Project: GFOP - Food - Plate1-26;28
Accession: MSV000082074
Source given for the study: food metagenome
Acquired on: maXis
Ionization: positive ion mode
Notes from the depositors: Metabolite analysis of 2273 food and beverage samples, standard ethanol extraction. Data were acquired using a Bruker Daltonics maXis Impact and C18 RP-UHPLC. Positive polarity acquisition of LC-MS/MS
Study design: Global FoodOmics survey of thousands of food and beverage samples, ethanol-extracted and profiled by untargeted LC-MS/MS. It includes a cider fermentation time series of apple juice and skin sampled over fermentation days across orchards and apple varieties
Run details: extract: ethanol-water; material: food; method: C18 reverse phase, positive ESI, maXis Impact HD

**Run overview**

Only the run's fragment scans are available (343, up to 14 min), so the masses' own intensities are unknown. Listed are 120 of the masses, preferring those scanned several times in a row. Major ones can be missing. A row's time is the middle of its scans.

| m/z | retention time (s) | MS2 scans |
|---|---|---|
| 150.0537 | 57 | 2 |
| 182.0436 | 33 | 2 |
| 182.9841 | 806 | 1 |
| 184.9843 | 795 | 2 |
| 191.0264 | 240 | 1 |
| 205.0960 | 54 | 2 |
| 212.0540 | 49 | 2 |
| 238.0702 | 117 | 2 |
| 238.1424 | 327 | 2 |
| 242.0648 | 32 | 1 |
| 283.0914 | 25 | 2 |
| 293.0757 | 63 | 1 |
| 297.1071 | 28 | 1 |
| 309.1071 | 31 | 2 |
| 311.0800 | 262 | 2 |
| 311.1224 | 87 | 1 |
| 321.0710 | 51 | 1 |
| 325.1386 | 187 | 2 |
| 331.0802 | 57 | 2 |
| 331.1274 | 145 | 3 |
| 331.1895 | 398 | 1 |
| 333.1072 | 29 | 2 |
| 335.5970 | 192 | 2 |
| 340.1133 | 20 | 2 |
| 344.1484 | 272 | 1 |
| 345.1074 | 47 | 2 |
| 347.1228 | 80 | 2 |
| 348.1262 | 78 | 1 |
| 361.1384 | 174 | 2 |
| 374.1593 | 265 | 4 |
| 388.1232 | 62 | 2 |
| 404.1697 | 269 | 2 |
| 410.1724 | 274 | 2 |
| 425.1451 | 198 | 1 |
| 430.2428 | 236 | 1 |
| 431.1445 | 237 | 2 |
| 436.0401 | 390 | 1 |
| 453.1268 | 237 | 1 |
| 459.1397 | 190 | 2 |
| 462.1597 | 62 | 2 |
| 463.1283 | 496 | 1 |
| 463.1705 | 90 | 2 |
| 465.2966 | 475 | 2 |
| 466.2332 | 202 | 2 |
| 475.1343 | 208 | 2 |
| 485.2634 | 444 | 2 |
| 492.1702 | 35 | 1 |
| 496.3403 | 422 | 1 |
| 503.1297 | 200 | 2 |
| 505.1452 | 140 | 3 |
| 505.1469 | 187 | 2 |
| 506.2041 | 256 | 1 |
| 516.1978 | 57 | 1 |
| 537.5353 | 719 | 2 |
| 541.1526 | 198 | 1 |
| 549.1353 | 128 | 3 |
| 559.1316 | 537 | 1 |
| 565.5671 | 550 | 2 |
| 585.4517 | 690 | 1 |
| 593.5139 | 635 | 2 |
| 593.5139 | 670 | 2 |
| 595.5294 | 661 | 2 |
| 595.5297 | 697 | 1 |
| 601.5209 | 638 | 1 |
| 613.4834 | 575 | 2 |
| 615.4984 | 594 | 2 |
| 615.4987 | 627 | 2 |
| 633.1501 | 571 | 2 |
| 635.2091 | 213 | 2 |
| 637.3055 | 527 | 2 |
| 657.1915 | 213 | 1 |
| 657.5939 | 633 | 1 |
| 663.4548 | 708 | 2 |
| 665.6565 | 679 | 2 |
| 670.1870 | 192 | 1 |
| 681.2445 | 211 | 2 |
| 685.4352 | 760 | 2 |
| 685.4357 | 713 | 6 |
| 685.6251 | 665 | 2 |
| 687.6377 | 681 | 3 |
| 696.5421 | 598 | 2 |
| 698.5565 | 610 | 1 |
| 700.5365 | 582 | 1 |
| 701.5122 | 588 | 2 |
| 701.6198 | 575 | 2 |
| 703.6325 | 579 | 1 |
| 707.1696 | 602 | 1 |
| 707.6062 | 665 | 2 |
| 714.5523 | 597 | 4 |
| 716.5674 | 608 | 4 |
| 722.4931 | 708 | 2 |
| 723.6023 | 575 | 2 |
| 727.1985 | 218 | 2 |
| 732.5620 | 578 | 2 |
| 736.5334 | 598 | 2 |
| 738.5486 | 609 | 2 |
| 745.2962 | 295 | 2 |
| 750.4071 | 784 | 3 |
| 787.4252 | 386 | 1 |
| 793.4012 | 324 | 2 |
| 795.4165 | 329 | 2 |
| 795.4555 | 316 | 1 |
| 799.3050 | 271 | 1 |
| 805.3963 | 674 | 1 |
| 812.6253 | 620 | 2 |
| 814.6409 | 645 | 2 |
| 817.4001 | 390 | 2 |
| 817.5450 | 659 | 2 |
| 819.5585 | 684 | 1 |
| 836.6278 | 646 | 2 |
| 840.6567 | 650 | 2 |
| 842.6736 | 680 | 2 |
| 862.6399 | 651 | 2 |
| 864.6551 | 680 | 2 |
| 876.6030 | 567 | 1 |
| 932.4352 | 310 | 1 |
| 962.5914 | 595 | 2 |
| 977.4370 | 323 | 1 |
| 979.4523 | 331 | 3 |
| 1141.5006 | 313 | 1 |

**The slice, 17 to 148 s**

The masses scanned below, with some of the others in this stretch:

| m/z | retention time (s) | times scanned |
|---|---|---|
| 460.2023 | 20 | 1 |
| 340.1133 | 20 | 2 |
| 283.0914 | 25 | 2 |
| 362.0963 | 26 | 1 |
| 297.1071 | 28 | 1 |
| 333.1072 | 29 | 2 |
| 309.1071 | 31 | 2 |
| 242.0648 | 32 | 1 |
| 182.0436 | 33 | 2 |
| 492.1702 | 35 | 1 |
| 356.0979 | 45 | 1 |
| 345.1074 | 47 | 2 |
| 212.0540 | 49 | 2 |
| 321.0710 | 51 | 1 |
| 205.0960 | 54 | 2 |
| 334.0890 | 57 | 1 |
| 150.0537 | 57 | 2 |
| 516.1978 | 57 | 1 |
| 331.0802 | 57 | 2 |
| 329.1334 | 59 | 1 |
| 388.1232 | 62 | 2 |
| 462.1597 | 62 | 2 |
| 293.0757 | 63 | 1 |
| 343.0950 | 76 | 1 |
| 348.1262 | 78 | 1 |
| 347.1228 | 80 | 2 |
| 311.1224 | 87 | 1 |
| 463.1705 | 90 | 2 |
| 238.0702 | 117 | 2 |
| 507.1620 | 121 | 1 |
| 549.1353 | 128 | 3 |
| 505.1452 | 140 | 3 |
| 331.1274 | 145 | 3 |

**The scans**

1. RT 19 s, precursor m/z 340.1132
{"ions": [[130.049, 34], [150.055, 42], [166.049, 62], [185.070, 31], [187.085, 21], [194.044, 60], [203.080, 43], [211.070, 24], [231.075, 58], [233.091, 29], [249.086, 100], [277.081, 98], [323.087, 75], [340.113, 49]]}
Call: [M+H]+ of C14H17N3O7; best candidate, uncertain: Vulgaxanthin I, NC(=O)CCC(N=CC=C1C=C(C(=O)O)NC(C(=O)O)C1)C(=O)O. Estimated probability 0.55.
Candidates for C14H17N3O7 [M+H]+, with the chance of each: Vulgaxanthin I, NC(=O)CCC(N=CC=C1C=C(C(=O)O)NC(C(=O)O)C1)C(=O)O (0.55) | NC(CCC(=O)NC=CC1=CC(C(=O)O)=NC(C(=O)O)C1)C(=O)O (0.12) | not listed (0.33)
Fragment ions: m/z 340.113 C14H18N3O7+ precursor | m/z 323.087 C14H15N2O7+ | m/z 277.081 C13H13N2O5+ | m/z 249.086 C12H13N2O4+ | m/z 233.091 C12H13N2O3+ | m/z 231.075 C12H11N2O3+ | m/z 211.070 C9H11N2O4+ | m/z 203.080 C11H11N2O2+ | m/z 194.044 C9H8NO4+ | m/z 187.085 C11H11N2O+ | m/z 185.070 C11H9N2O+ | m/z 166.049 C8H8NO3+ | m/z 150.055 C8H8NO2+ | m/z 130.049 C5H8NO3+

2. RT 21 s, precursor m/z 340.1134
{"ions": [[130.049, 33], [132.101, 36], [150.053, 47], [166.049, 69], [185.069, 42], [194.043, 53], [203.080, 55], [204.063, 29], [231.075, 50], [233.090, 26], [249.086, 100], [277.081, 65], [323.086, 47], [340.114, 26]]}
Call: [M+H]+ of C14H17N3O7; best candidate, uncertain: Vulgaxanthin I, NC(=O)CCC(N=CC=C1C=C(C(=O)O)NC(C(=O)O)C1)C(=O)O. Estimated probability 0.55.
Candidates for C14H17N3O7 [M+H]+, with the chance of each: Vulgaxanthin I, NC(=O)CCC(N=CC=C1C=C(C(=O)O)NC(C(=O)O)C1)C(=O)O (0.55) | NC(CCC(=O)NC=CC1=CC(C(=O)O)=NC(C(=O)O)C1)C(=O)O (0.12) | not listed (0.33)
Fragment ions: m/z 340.114 C14H18N3O7+ precursor | m/z 323.086 C14H15N2O7+ | m/z 277.081 C13H13N2O5+ | m/z 249.086 C12H13N2O4+ | m/z 233.090 C12H13N2O3+ | m/z 231.075 C12H11N2O3+ | m/z 204.063 C11H10NO3+ | m/z 203.080 C11H11N2O2+ | m/z 194.043 C9H8NO4+ | m/z 185.069 C11H9N2O+ | m/z 166.049 C8H8NO3+ | m/z 150.053 C8H8NO2+ | m/z 132.101 C6H14NO2+ | m/z 130.049 C5H8NO3+

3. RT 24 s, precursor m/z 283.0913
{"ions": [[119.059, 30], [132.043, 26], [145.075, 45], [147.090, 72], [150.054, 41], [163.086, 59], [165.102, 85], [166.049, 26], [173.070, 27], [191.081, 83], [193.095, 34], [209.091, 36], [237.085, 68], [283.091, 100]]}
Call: Ion C12H15N2O6+, likely [M+H]+ of C12H14N2O6; structure open. Estimated probability 0.79.
Fragment ions: m/z 283.091 C12H15N2O6+ precursor | m/z 237.085 C11H13N2O4+ | m/z 209.091 C10H13N2O3+ | m/z 193.095 C10H13N2O2+ | m/z 191.081 C10H11N2O2+ | m/z 173.070 C10H9N2O+ | m/z 166.049 C8H8NO3+ | m/z 165.102 C9H13N2O+ | m/z 163.086 C9H11N2O+ | m/z 150.054 C8H8NO2+ | m/z 147.090 C9H11N2+ | m/z 145.075 C9H9N2+ | m/z 132.043 C8H6NO+ | m/z 119.059 C7H7N2+

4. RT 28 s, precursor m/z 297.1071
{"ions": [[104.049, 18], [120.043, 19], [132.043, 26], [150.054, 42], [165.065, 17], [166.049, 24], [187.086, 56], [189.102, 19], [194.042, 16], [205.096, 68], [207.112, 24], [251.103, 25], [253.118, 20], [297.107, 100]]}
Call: Ion C13H17N2O6+, likely [M+H]+ of C13H16N2O6; structure open. Estimated probability 0.96. Class: Carboxylic acids and derivatives.
Candidates for C13H16N2O6 [M+H]+, with the chance of each: O=C(O)CCCN=CC=C1C=C(C(=O)O)NC(C(=O)O)C1 (0.45) | O=C(O)CCC(N=CC=C1C=C(C(=O)O)NCC1)C(=O)O (0.14) | not listed (0.41)
Fragment ions: m/z 297.107 C13H17N2O6+ precursor | m/z 253.118 C12H17N2O4+ | m/z 251.103 C12H15N2O4+ | m/z 207.112 C11H15N2O2+ | m/z 205.096 C11H13N2O2+ | m/z 194.042 C9H8NO4+ | m/z 189.102 C11H13N2O+ | m/z 187.086 C11H11N2O+ | m/z 166.049 C8H8NO3+ | m/z 165.065 C8H9N2O2+ | m/z 150.054 C8H8NO2+ | m/z 132.043 C8H6NO+ | m/z 120.043 C7H6NO+ | m/z 104.049 C7H6N+

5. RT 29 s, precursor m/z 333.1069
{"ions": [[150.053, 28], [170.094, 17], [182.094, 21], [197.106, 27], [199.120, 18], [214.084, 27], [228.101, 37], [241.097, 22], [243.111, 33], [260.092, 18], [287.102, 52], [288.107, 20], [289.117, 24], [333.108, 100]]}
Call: Best ion formula, uncertain: C16H17N2O6+. Estimated probability 0.53.
Fragment ions: m/z 333.108 C16H17N2O6+ precursor | m/z 289.117 C15H17N2O4+ | m/z 287.102 C15H15N2O4+ | m/z 260.092 C14H14NO4+ | m/z 243.111 C14H15N2O2+ | m/z 241.097 C14H13N2O2+ | m/z 228.101 C14H14NO2+ | m/z 214.084 C13H12NO2+ | m/z 199.120 C13H15N2+ | m/z 197.106 C13H13N2+ | m/z 182.094 C13H12N+ | m/z 170.094 C12H12N+ | m/z 150.053 C8H8NO2+

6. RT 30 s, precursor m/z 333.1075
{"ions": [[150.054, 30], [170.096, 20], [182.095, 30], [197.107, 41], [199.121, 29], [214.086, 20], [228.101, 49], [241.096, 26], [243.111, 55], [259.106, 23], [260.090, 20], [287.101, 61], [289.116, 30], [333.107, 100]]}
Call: Best ion formula, uncertain: C16H17N2O6+. Estimated probability 0.53.
Fragment ions: m/z 333.107 C16H17N2O6+ precursor | m/z 289.116 C15H17N2O4+ | m/z 287.101 C15H15N2O4+ | m/z 260.090 C14H14NO4+ | m/z 259.106 C14H15N2O3+ | m/z 243.111 C14H15N2O2+ | m/z 241.096 C14H13N2O2+ | m/z 228.101 C14H14NO2+ | m/z 214.086 C13H12NO2+ | m/z 199.121 C13H15N2+ | m/z 197.107 C13H13N2+ | m/z 182.095 C13H12N+ | m/z 170.096 C12H12N+ | m/z 150.054 C8H8NO2+

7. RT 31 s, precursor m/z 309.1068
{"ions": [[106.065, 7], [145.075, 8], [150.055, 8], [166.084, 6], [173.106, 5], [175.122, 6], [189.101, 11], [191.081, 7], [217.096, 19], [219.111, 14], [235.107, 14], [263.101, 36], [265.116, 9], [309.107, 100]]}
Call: Ion C14H17N2O6+, likely [M+H]+ of C14H16N2O6; structure open. Estimated probability 0.97.
Candidates for C14H16N2O6 [M+H]+, with the chance of each: Indicaxanthin, O=C([O-])C1=CC(=CC=[N+]2CCCC2C(=O)O)CC(C(=O)O)N1 (0.48) | not listed (0.52)
Fragment ions: m/z 309.107 C14H17N2O6+ precursor | m/z 265.116 C13H17N2O4+ | m/z 263.101 C13H15N2O4+ | m/z 235.107 C12H15N2O3+ | m/z 219.111 C12H15N2O2+ | m/z 217.096 C12H13N2O2+ | m/z 191.081 C10H11N2O2+ | m/z 189.101 C11H13N2O+ | m/z 175.122 C11H15N2+ | m/z 173.106 C11H13N2+ | m/z 166.084 C9H12NO2+ | m/z 150.055 C8H8NO2+ | m/z 145.075 C9H9N2+ | m/z 106.065 C7H8N+

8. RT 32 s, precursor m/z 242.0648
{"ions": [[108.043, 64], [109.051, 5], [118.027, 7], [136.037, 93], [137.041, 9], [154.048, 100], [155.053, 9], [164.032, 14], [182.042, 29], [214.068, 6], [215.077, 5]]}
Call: Ion C10H12NO6+, likely [M+H]+ of C10H11NO6; structure open. Estimated probability 0.89.
Fragment ions: m/z 214.068 C9H12NO5+ | m/z 182.042 C8H8NO4+ | m/z 164.032 C8H6NO3+ | m/z 154.048 C7H8NO3+ | m/z 136.037 C7H6NO2+ | m/z 118.027 C7H4NO+ | m/z 108.043 C6H6NO+

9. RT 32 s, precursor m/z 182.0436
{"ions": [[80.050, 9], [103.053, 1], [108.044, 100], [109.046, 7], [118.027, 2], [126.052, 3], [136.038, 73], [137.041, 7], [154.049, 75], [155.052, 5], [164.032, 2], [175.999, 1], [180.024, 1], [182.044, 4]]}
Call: The ion is C8H8NO4+. Estimated probability 0.97.
Fragment ions: m/z 182.044 C8H8NO4+ precursor | m/z 154.049 C7H8NO3+ | m/z 136.038 C7H6NO2+ | m/z 108.044 C6H6NO+ | m/z 80.050 C5H6N+

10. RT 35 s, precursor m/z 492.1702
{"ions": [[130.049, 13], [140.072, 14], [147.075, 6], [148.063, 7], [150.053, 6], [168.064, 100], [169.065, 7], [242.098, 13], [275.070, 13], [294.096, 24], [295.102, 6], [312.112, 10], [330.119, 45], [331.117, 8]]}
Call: Ion C20H30NO13+, likely [M+H]+ of C20H29NO13; structure open. Estimated probability 0.82.
Fragment ions: m/z 331.117 C18H19O6+ | m/z 330.119 C14H20NO8+ | m/z 294.096 C14H16NO6+ | m/z 168.064 C8H10NO3+ | m/z 150.053 C8H8NO2+ | m/z 130.049 C5H8NO3+

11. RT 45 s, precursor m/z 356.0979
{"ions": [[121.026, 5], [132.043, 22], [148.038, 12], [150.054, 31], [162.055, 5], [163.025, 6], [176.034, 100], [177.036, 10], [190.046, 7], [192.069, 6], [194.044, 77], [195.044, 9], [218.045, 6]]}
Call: Ion C15H18NO9+, likely [M+H]+ of C15H17NO9; structure open. Estimated probability 0.87.
Candidates for C15H17NO9 [M+H]+, with the chance of each: O=C(O)c1cc2cc(OC3OC(CO)C(O)C(O)C3O)c(O)cc2[nH]1 (0.14) | not listed (0.86)
Fragment ions: m/z 218.045 C11H8NO4+ | m/z 195.044 C13H7O2+ | m/z 194.044 C9H8NO4+ | m/z 176.034 C9H6NO3+ | m/z 162.055 C9H8NO2+ | m/z 150.054 C8H8NO2+ | m/z 148.038 C8H6NO2+ | m/z 132.043 C8H6NO+ | m/z 121.026 C7H5O2+

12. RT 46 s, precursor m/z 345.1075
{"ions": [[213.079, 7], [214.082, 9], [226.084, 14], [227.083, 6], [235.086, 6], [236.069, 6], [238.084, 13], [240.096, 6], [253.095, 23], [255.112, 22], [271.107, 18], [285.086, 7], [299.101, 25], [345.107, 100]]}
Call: Best ion formula, uncertain: C17H17N2O6+. Estimated probability 0.53.
Fragment ions: m/z 345.107 C17H17N2O6+ precursor | m/z 299.101 C16H15N2O4+ | m/z 285.086 C15H13N2O4+ | m/z 271.107 C15H15N2O3+ | m/z 255.112 C15H15N2O2+ | m/z 253.095 C15H13N2O2+ | m/z 238.084 C15H12NO2+ | m/z 236.069 C15H10NO2+ | m/z 235.086 C15H11N2O+ | m/z 226.084 C14H12NO2+

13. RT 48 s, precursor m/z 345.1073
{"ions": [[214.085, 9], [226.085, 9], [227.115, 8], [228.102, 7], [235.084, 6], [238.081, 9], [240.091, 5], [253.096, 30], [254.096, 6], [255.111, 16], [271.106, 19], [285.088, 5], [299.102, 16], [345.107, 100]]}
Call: Best ion formula, uncertain: C17H17N2O6+. Estimated probability 0.53.
Fragment ions: m/z 345.107 C17H17N2O6+ precursor | m/z 299.102 C16H15N2O4+ | m/z 285.088 C15H13N2O4+ | m/z 271.106 C15H15N2O3+ | m/z 255.111 C15H15N2O2+ | m/z 253.096 C15H13N2O2+ | m/z 235.084 C15H11N2O+ | m/z 228.102 C14H14NO2+ | m/z 227.115 C14H15N2O+ | m/z 226.085 C14H12NO2+ | m/z 214.085 C13H12NO2+

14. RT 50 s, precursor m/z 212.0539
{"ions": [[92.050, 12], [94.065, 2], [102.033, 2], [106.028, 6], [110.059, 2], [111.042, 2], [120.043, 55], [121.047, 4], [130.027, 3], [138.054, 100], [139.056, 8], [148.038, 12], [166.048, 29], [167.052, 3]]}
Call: Ion C9H10NO5+, likely [M+H]+ of C9H9NO5; structure open. Estimated probability 0.98.
Candidates for C9H9NO5 [M+H]+, with the chance of each: O=C(O)C(=O)C=CC1=CNC(C(=O)O)C1 (0.21) | O=CC1=CC=C(C(=O)O)NC(C(=O)O)C1 (0.07) | Betalamic acid, O=CC=C1C=C(C(=O)O)NC(C(=O)O)C1 (0.06) | not listed (0.66)
Fragment ions: m/z 166.048 C8H8NO3+ | m/z 148.038 C8H6NO2+ | m/z 138.054 C7H8NO2+ | m/z 120.043 C7H6NO+ | m/z 106.028 C6H4NO+ | m/z 92.050 C6H6N+

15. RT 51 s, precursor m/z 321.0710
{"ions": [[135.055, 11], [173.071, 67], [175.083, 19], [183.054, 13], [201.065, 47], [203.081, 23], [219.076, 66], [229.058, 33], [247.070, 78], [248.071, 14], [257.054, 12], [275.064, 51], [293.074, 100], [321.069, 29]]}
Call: Ion C14H13N2O7+, likely [M+H]+ of C14H12N2O7; structure open. Estimated probability 0.80.
Fragment ions: m/z 321.069 C14H13N2O7+ precursor | m/z 293.074 C13H13N2O6+ | m/z 275.064 C13H11N2O5+ | m/z 257.054 C13H9N2O4+ | m/z 247.070 C12H11N2O4+ | m/z 229.058 C12H9N2O3+ | m/z 219.076 C11H11N2O3+ | m/z 203.081 C11H11N2O2+ | m/z 201.065 C11H9N2O2+ | m/z 183.054 C11H7N2O+ | m/z 173.071 C10H9N2O+ | m/z 135.055 C7H7N2O+

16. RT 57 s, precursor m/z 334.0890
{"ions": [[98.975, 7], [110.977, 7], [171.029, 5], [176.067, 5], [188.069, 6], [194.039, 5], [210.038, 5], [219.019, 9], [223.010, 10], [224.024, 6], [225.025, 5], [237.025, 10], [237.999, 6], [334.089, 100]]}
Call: Ion C14H17NNaO7+, likely [M+Na]+ of C14H17NO7; structure open. This ion alone may not settle the call. Estimated probability 0.77.
Fragment ions: m/z 334.089 C14H17NNaO7+ precursor | m/z 188.069 C11H10NO2+ | m/z 176.067 C8H11NNaO2+ | m/z 171.029 C7H7O5+

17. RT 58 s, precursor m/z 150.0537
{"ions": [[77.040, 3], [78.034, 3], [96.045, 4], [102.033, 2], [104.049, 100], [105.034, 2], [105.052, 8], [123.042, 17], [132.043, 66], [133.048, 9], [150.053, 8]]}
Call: The ion is C8H8NO2+. Estimated probability 1.00.
Fragment ions: m/z 150.053 C8H8NO2+ precursor | m/z 132.043 C8H6NO+ | m/z 123.042 C7H7O2+ | m/z 104.049 C7H6N+

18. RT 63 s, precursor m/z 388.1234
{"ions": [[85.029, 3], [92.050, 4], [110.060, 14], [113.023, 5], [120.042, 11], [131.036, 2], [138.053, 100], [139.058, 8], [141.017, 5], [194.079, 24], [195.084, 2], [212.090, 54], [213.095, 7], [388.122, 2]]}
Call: Ion C16H22NO10+, likely [M+H]+ of C16H21NO10; structure open. Estimated probability 0.97.
Fragment ions: m/z 388.122 C16H22NO10+ precursor | m/z 212.090 C10H14NO4+ | m/z 194.079 C10H12NO3+ | m/z 141.017 C6H5O4+ | m/z 138.053 C7H8NO2+ | m/z 113.023 C5H5O3+ | m/z 110.060 C6H8NO+

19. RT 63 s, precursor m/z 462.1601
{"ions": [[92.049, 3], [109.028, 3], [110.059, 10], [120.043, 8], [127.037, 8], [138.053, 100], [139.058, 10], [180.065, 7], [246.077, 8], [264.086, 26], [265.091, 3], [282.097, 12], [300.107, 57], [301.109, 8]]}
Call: Ion C19H28NO12+, likely [M+H]+ of C19H27NO12; structure open. Estimated probability 0.99.
Fragment ions: m/z 300.107 C13H18NO7+ | m/z 282.097 C13H16NO6+ | m/z 264.086 C13H14NO5+ | m/z 180.065 C9H10NO3+ | m/z 138.053 C7H8NO2+ | m/z 127.037 C6H7O3+ | m/z 120.043 C7H6NO+ | m/z 110.059 C6H8NO+

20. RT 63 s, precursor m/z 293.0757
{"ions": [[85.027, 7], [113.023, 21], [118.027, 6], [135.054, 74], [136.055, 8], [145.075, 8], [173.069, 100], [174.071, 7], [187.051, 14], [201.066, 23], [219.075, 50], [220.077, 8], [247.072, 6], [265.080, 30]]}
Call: Ion C13H13N2O6+, likely [M+H]+ of C13H12N2O6; structure open. Estimated probability 0.70.
Fragment ions: m/z 265.080 C12H13N2O5+ | m/z 247.072 C12H11N2O4+ | m/z 219.075 C11H11N2O3+ | m/z 201.066 C11H9N2O2+ | m/z 173.069 C10H9N2O+ | m/z 145.075 C9H9N2+ | m/z 135.054 C7H7N2O+ | m/z 118.027 C7H4NO+ | m/z 113.023 C5H5O3+ | m/z 85.027 C4H5O2+

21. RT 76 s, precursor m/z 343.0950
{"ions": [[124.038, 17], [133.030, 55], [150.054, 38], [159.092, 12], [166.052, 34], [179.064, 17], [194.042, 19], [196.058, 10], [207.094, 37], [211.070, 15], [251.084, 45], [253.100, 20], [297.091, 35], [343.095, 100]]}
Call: Best ion formula, uncertain: C14H19N2O6S+. Estimated probability 0.55.
Candidates for C14H18N2O6S [M+H]+, with the chance of each: CSCCC(N=CC=C1C=C(C(=O)O)NC(C(=O)O)C1)C(=O)O (0.19) | COC(=O)Nc1ccc(S(=O)(=O)N2CCCCC2C(=O)O)cc1 (0.05) | not listed (0.76)
Fragment ions: m/z 343.095 C14H19N2O6S+ precursor | m/z 297.091 C13H17N2O4S+ | m/z 253.100 C12H17N2O2S+ | m/z 251.084 C12H15N2O2S+ | m/z 211.070 C9H11N2O4+ | m/z 207.094 C11H15N2S+ | m/z 196.058 C9H10NO4+ | m/z 194.042 C9H8NO4+ | m/z 166.052 C5H12NO3S+ | m/z 159.092 C10H11N2+ | m/z 150.054 C8H8NO2+ | m/z 133.030 C5H9O2S+ | m/z 124.038 C6H6NO2+

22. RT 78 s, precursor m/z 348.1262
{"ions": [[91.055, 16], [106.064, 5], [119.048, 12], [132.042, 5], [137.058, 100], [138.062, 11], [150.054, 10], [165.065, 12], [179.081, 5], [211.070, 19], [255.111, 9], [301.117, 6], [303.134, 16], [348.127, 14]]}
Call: [M+H]+ of C17H18N2O6; best candidate, uncertain: Miraxanthin V, O=C(O)C1=CC(=CC=NCCc2ccc(O)c(O)c2)CC(C(=O)O)N1. The selected precursor is its M+1 isotope peak. Estimated probability 0.69.

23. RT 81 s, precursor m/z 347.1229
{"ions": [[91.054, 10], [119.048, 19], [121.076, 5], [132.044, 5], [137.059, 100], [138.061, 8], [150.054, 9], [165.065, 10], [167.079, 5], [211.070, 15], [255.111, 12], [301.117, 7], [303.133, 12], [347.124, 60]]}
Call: [M+H]+ of C17H18N2O6, probably Miraxanthin V, O=C(O)C1=CC(=CC=NCCc2ccc(O)c(O)c2)CC(C(=O)O)N1. Estimated probability 0.77. Class: Carboxylic acids and derivatives.
Candidates for C17H18N2O6 [M+H]+, with the chance of each: Miraxanthin V, O=C(O)C1=CC(=CC=NCCc2ccc(O)c(O)c2)CC(C(=O)O)N1 (0.77) | not listed (0.23)
Fragment ions: m/z 347.124 C17H19N2O6+ precursor | m/z 303.133 C16H19N2O4+ | m/z 301.117 C16H17N2O4+ | m/z 255.111 C15H15N2O2+ | m/z 211.070 C9H11N2O4+ (piece *N=CC=C1C=C(C(=O)O)NC(C(=O)O)C1) | m/z 167.079 C8H11N2O2+ | m/z 165.065 C8H9N2O2+ | m/z 150.054 C8H8NO2+ | m/z 137.059 C8H9O2+ (piece *CCc1ccc(O)c(O)c1) | m/z 132.044 C8H6NO+ | m/z 121.076 C7H9N2+ | m/z 119.048 C8H7O+ | m/z 91.054 C7H7+ benzyl/tropylium

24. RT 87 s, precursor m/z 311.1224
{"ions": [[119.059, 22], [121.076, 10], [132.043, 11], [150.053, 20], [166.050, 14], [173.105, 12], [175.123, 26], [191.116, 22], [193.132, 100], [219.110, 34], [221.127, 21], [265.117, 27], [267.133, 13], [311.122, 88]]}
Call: Ion C14H19N2O6+, likely [M+H]+ of C14H18N2O6; structure open. Estimated probability 0.98.
Candidates for C14H18N2O6 [M+H]+, with the chance of each: CC(C)C(NC=CC1=CC(C(=O)O)=NC(C(=O)O)C1)C(=O)O (in silico) (0.13) | CCCC(N=CC=C1C=C(C(=O)O)NC(C(=O)O)C1)C(=O)O (in silico) (0.03) | not listed (0.84)
Fragment ions: m/z 311.122 C14H19N2O6+ precursor | m/z 267.133 C13H19N2O4+ | m/z 265.117 C13H17N2O4+ | m/z 221.127 C12H17N2O2+ | m/z 219.110 C12H15N2O2+ | m/z 193.132 C11H17N2O+ | m/z 191.116 C11H15N2O+ | m/z 175.123 C11H15N2+ | m/z 173.105 C11H13N2+ | m/z 166.050 C8H8NO3+ | m/z 150.053 C8H8NO2+ | m/z 132.043 C8H6NO+ | m/z 121.076 C7H9N2+ | m/z 119.059 C7H7N2+

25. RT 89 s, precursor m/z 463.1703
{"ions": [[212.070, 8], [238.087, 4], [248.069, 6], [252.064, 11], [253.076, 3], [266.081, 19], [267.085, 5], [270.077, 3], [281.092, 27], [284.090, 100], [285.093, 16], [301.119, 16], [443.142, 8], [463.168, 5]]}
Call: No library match. Formula candidates: C22H27N2O9+, score 0.15. Precursor loses C6H10O5 to 301.119.

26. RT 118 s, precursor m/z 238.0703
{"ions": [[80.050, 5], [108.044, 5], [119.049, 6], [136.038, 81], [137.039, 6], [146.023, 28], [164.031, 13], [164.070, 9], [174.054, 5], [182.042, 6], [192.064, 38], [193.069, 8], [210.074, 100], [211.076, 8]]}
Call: The ion is C11H12NO5+. Estimated probability 0.97.
Fragment ions: m/z 210.074 C10H12NO4+ | m/z 192.064 C10H10NO3+ | m/z 182.042 C8H8NO4+ | m/z 174.054 C10H8NO2+ | m/z 164.070 C9H10NO2+ | m/z 136.038 C7H6NO2+ | m/z 119.049 C8H7O+ | m/z 108.044 C6H6NO+ | m/z 80.050 C5H6N+

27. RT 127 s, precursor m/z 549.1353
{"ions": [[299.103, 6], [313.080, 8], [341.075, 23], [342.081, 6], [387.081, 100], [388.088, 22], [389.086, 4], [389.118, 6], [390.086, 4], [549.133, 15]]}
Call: Ion C24H25N2O13+, likely [M+H]+ of C24H24N2O13; structure open. Estimated probability 0.81.
Candidates for C24H24N2O13 [M+H]+, with the chance of each: Neobetanin, O=C(O)c1cc(C=CN2c3cc(O)c(OC4OC(CO)C(O)C(O)C4O)cc3CC2C(=O)O)cc(C(=O)O)n1 (0.42) | not listed (0.58)
Fragment ions: m/z 549.133 C24H25N2O13+ precursor | m/z 387.081 C18H15N2O8+ | m/z 342.081 C14H16NO9+ | m/z 341.075 C17H13N2O6+ | m/z 313.080 C16H13N2O5+

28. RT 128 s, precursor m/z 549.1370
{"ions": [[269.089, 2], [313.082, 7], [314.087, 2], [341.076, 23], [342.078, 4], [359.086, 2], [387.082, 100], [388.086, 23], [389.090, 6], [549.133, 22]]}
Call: Ion C24H25N2O13+, likely [M+H]+ of C24H24N2O13; structure open. Estimated probability 0.81.
Candidates for C24H24N2O13 [M+H]+, with the chance of each: Neobetanin, O=C(O)c1cc(C=CN2c3cc(O)c(OC4OC(CO)C(O)C(O)C4O)cc3CC2C(=O)O)cc(C(=O)O)n1 (0.42) | not listed (0.58)
Fragment ions: m/z 549.133 C24H25N2O13+ precursor | m/z 387.082 C18H15N2O8+

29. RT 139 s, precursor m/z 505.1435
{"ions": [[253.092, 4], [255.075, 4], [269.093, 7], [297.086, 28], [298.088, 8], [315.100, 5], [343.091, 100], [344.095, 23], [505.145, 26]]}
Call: Ion C23H25N2O11+, likely [M+H]+ of C23H24N2O11; structure open. Estimated probability 0.83.
Candidates for C23H24N2O11 [M+H]+, with the chance of each: O=C(O)c1cc(C=CN2CCc3cc(OC4OC(CO)C(O)C(O)C4O)c(O)cc32)cc(C(=O)O)n1 (0.11) | O=C(O)c1cc(C=CN2c3cc(O)c(OC4OC(CO)C(O)C(O)C4O)cc3CC2C(=O)O)ccn1 (0.10) | not listed (0.79)
Fragment ions: m/z 505.145 C23H25N2O11+ precursor | m/z 343.091 C17H15N2O6+ | m/z 297.086 C16H13N2O4+ | m/z 255.075 C14H11N2O3+ | m/z 253.092 C9H17O8+

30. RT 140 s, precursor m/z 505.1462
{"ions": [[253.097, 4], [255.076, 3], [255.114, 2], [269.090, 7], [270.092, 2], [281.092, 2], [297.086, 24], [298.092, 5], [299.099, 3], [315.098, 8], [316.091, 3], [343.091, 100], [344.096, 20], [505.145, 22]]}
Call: Ion C23H25N2O11+, likely [M+H]+ of C23H24N2O11; structure open. Estimated probability 0.83.
Candidates for C23H24N2O11 [M+H]+, with the chance of each: O=C(O)c1cc(C=CN2CCc3cc(OC4OC(CO)C(O)C(O)C4O)c(O)cc32)cc(C(=O)O)n1 (0.11) | O=C(O)c1cc(C=CN2c3cc(O)c(OC4OC(CO)C(O)C(O)C4O)cc3CC2C(=O)O)ccn1 (0.10) | not listed (0.79)
Fragment ions: m/z 505.145 C23H25N2O11+ precursor | m/z 343.091 C17H15N2O6+ | m/z 298.092 C13H16NO7+ | m/z 297.086 C16H13N2O4+ | m/z 269.090 C15H13N2O3+

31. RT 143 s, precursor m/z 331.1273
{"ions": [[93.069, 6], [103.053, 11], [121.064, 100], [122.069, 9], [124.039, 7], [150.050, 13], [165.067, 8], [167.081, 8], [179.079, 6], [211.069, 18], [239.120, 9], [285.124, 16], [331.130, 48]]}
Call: [M+H]+ of C17H18N2O5; best candidate, uncertain: Miraxanthin-III, O=C(O)C1=CC(=CC=NCCc2ccc(O)cc2)CC(C(=O)O)N1. Estimated probability 0.70.
Candidates for C17H18N2O5 [M+H]+, with the chance of each: Miraxanthin-III, O=C(O)C1=CC(=CC=NCCc2ccc(O)cc2)CC(C(=O)O)N1 (0.70) | not listed (0.30)
Fragment ions: m/z 331.130 C17H19N2O5+ precursor | m/z 285.124 C16H17N2O3+ | m/z 211.069 C9H11N2O4+ | m/z 179.079 C9H11N2O2+ | m/z 167.081 C8H11N2O2+ | m/z 124.039 C6H6NO2+ | m/z 121.064 C8H9O+ | m/z 103.053 C8H7+ | m/z 93.069 C7H9+

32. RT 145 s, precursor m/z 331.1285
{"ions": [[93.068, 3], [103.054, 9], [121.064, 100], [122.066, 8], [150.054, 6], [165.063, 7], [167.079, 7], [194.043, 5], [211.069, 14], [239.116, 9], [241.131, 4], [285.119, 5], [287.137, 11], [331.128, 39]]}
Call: [M+H]+ of C17H18N2O5, probably Miraxanthin-III, O=C(O)C1=CC(=CC=NCCc2ccc(O)cc2)CC(C(=O)O)N1. Estimated probability 0.71.
Candidates for C17H18N2O5 [M+H]+, with the chance of each: Miraxanthin-III, O=C(O)C1=CC(=CC=NCCc2ccc(O)cc2)CC(C(=O)O)N1 (0.71) | not listed (0.29)
Fragment ions: m/z 331.128 C17H19N2O5+ precursor | m/z 287.137 C16H19N2O3+ | m/z 285.119 C16H17N2O3+ | m/z 241.131 C15H17N2O+ | m/z 239.116 C15H15N2O+ | m/z 211.069 C9H11N2O4+ (piece *N=CC=C1C=C(C(=O)O)NC(C(=O)O)C1) | m/z 194.043 C9H8NO4+ | m/z 165.063 C8H9N2O2+ | m/z 150.054 C8H8NO2+ | m/z 121.064 C8H9O+ (piece *CCc1ccc(O)cc1) | m/z 103.054 C8H7+

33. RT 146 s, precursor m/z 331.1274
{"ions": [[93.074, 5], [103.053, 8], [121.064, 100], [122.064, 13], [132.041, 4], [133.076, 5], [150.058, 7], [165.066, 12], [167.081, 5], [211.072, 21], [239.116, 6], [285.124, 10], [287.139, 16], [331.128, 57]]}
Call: [M+H]+ of C17H18N2O5; best candidate, uncertain: Miraxanthin-III, O=C(O)C1=CC(=CC=NCCc2ccc(O)cc2)CC(C(=O)O)N1. Estimated probability 0.70.
Candidates for C17H18N2O5 [M+H]+, with the chance of each: Miraxanthin-III, O=C(O)C1=CC(=CC=NCCc2ccc(O)cc2)CC(C(=O)O)N1 (0.70) | not listed (0.30)
Fragment ions: m/z 331.128 C17H19N2O5+ precursor | m/z 287.139 C16H19N2O3+ | m/z 285.124 C16H17N2O3+ | m/z 239.116 C15H15N2O+ | m/z 211.072 C9H11N2O4+ | m/z 167.081 C8H11N2O2+ | m/z 165.066 C8H9N2O2+ | m/z 133.076 C8H9N2+ | m/z 121.064 C8H9O+ | m/z 103.053 C8H7+

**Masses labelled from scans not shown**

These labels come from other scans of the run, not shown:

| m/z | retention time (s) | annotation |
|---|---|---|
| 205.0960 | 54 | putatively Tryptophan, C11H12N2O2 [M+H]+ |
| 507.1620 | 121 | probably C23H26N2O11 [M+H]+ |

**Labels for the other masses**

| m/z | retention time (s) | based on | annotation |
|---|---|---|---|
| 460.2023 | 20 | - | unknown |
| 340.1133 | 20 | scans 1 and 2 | tentatively Vulgaxanthin I, C14H17N3O7 [M+H]+ |
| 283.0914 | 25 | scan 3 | probably C12H14N2O6 [M+H]+ |
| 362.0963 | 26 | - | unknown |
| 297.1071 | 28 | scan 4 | probably C13H16N2O6 [M+H]+ |
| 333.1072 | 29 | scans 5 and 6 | tentatively C16H17N2O6+ |
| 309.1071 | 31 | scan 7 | probably C14H16N2O6 [M+H]+ |
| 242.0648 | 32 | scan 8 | probably C10H11NO6 [M+H]+ |
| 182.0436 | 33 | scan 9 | C8H8NO4+ |
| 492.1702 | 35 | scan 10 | probably C20H29NO13 [M+H]+ |
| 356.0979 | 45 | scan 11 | probably C15H17NO9 [M+H]+ |
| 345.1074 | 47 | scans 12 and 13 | tentatively C17H17N2O6+ |
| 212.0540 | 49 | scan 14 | probably C9H9NO5 [M+H]+ |
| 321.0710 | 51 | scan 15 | probably C14H12N2O7 [M+H]+ |
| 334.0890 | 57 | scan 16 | probably C14H17NO7 [M+Na]+ |
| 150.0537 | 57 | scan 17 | C8H8NO2+ |
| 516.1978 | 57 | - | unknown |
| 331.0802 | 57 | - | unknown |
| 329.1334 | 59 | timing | probably [M+NH4]+ of the molecule that gives 334.0890 (C14H17NO7) |
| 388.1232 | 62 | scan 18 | probably C16H21NO10 [M+H]+ |
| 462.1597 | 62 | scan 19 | probably C19H27NO12 [M+H]+ |
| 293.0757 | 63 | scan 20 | probably C13H12N2O6 [M+H]+ |
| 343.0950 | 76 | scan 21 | tentatively C14H19N2O6S+ |
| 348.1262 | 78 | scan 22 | perhaps an isotope peak of C17H19N2O6+ |
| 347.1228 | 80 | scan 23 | likely Miraxanthin V, C17H18N2O6 [M+H]+ |
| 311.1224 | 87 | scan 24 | probably C14H18N2O6 [M+H]+ |
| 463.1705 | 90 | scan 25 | unknown |
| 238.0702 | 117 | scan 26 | C11H12NO5+ |
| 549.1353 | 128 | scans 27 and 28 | probably C24H24N2O13 [M+H]+ |
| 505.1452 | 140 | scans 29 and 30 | probably C23H24N2O11 [M+H]+ |
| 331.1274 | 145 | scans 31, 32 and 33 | likely Miraxanthin-III, C17H18N2O5 [M+H]+ |

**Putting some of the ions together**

- At 57 s, 2 masses probably come from one molecule, C14H17NO7: 334.0890 [M+Na]+ and 329.1334 [M+NH4]+.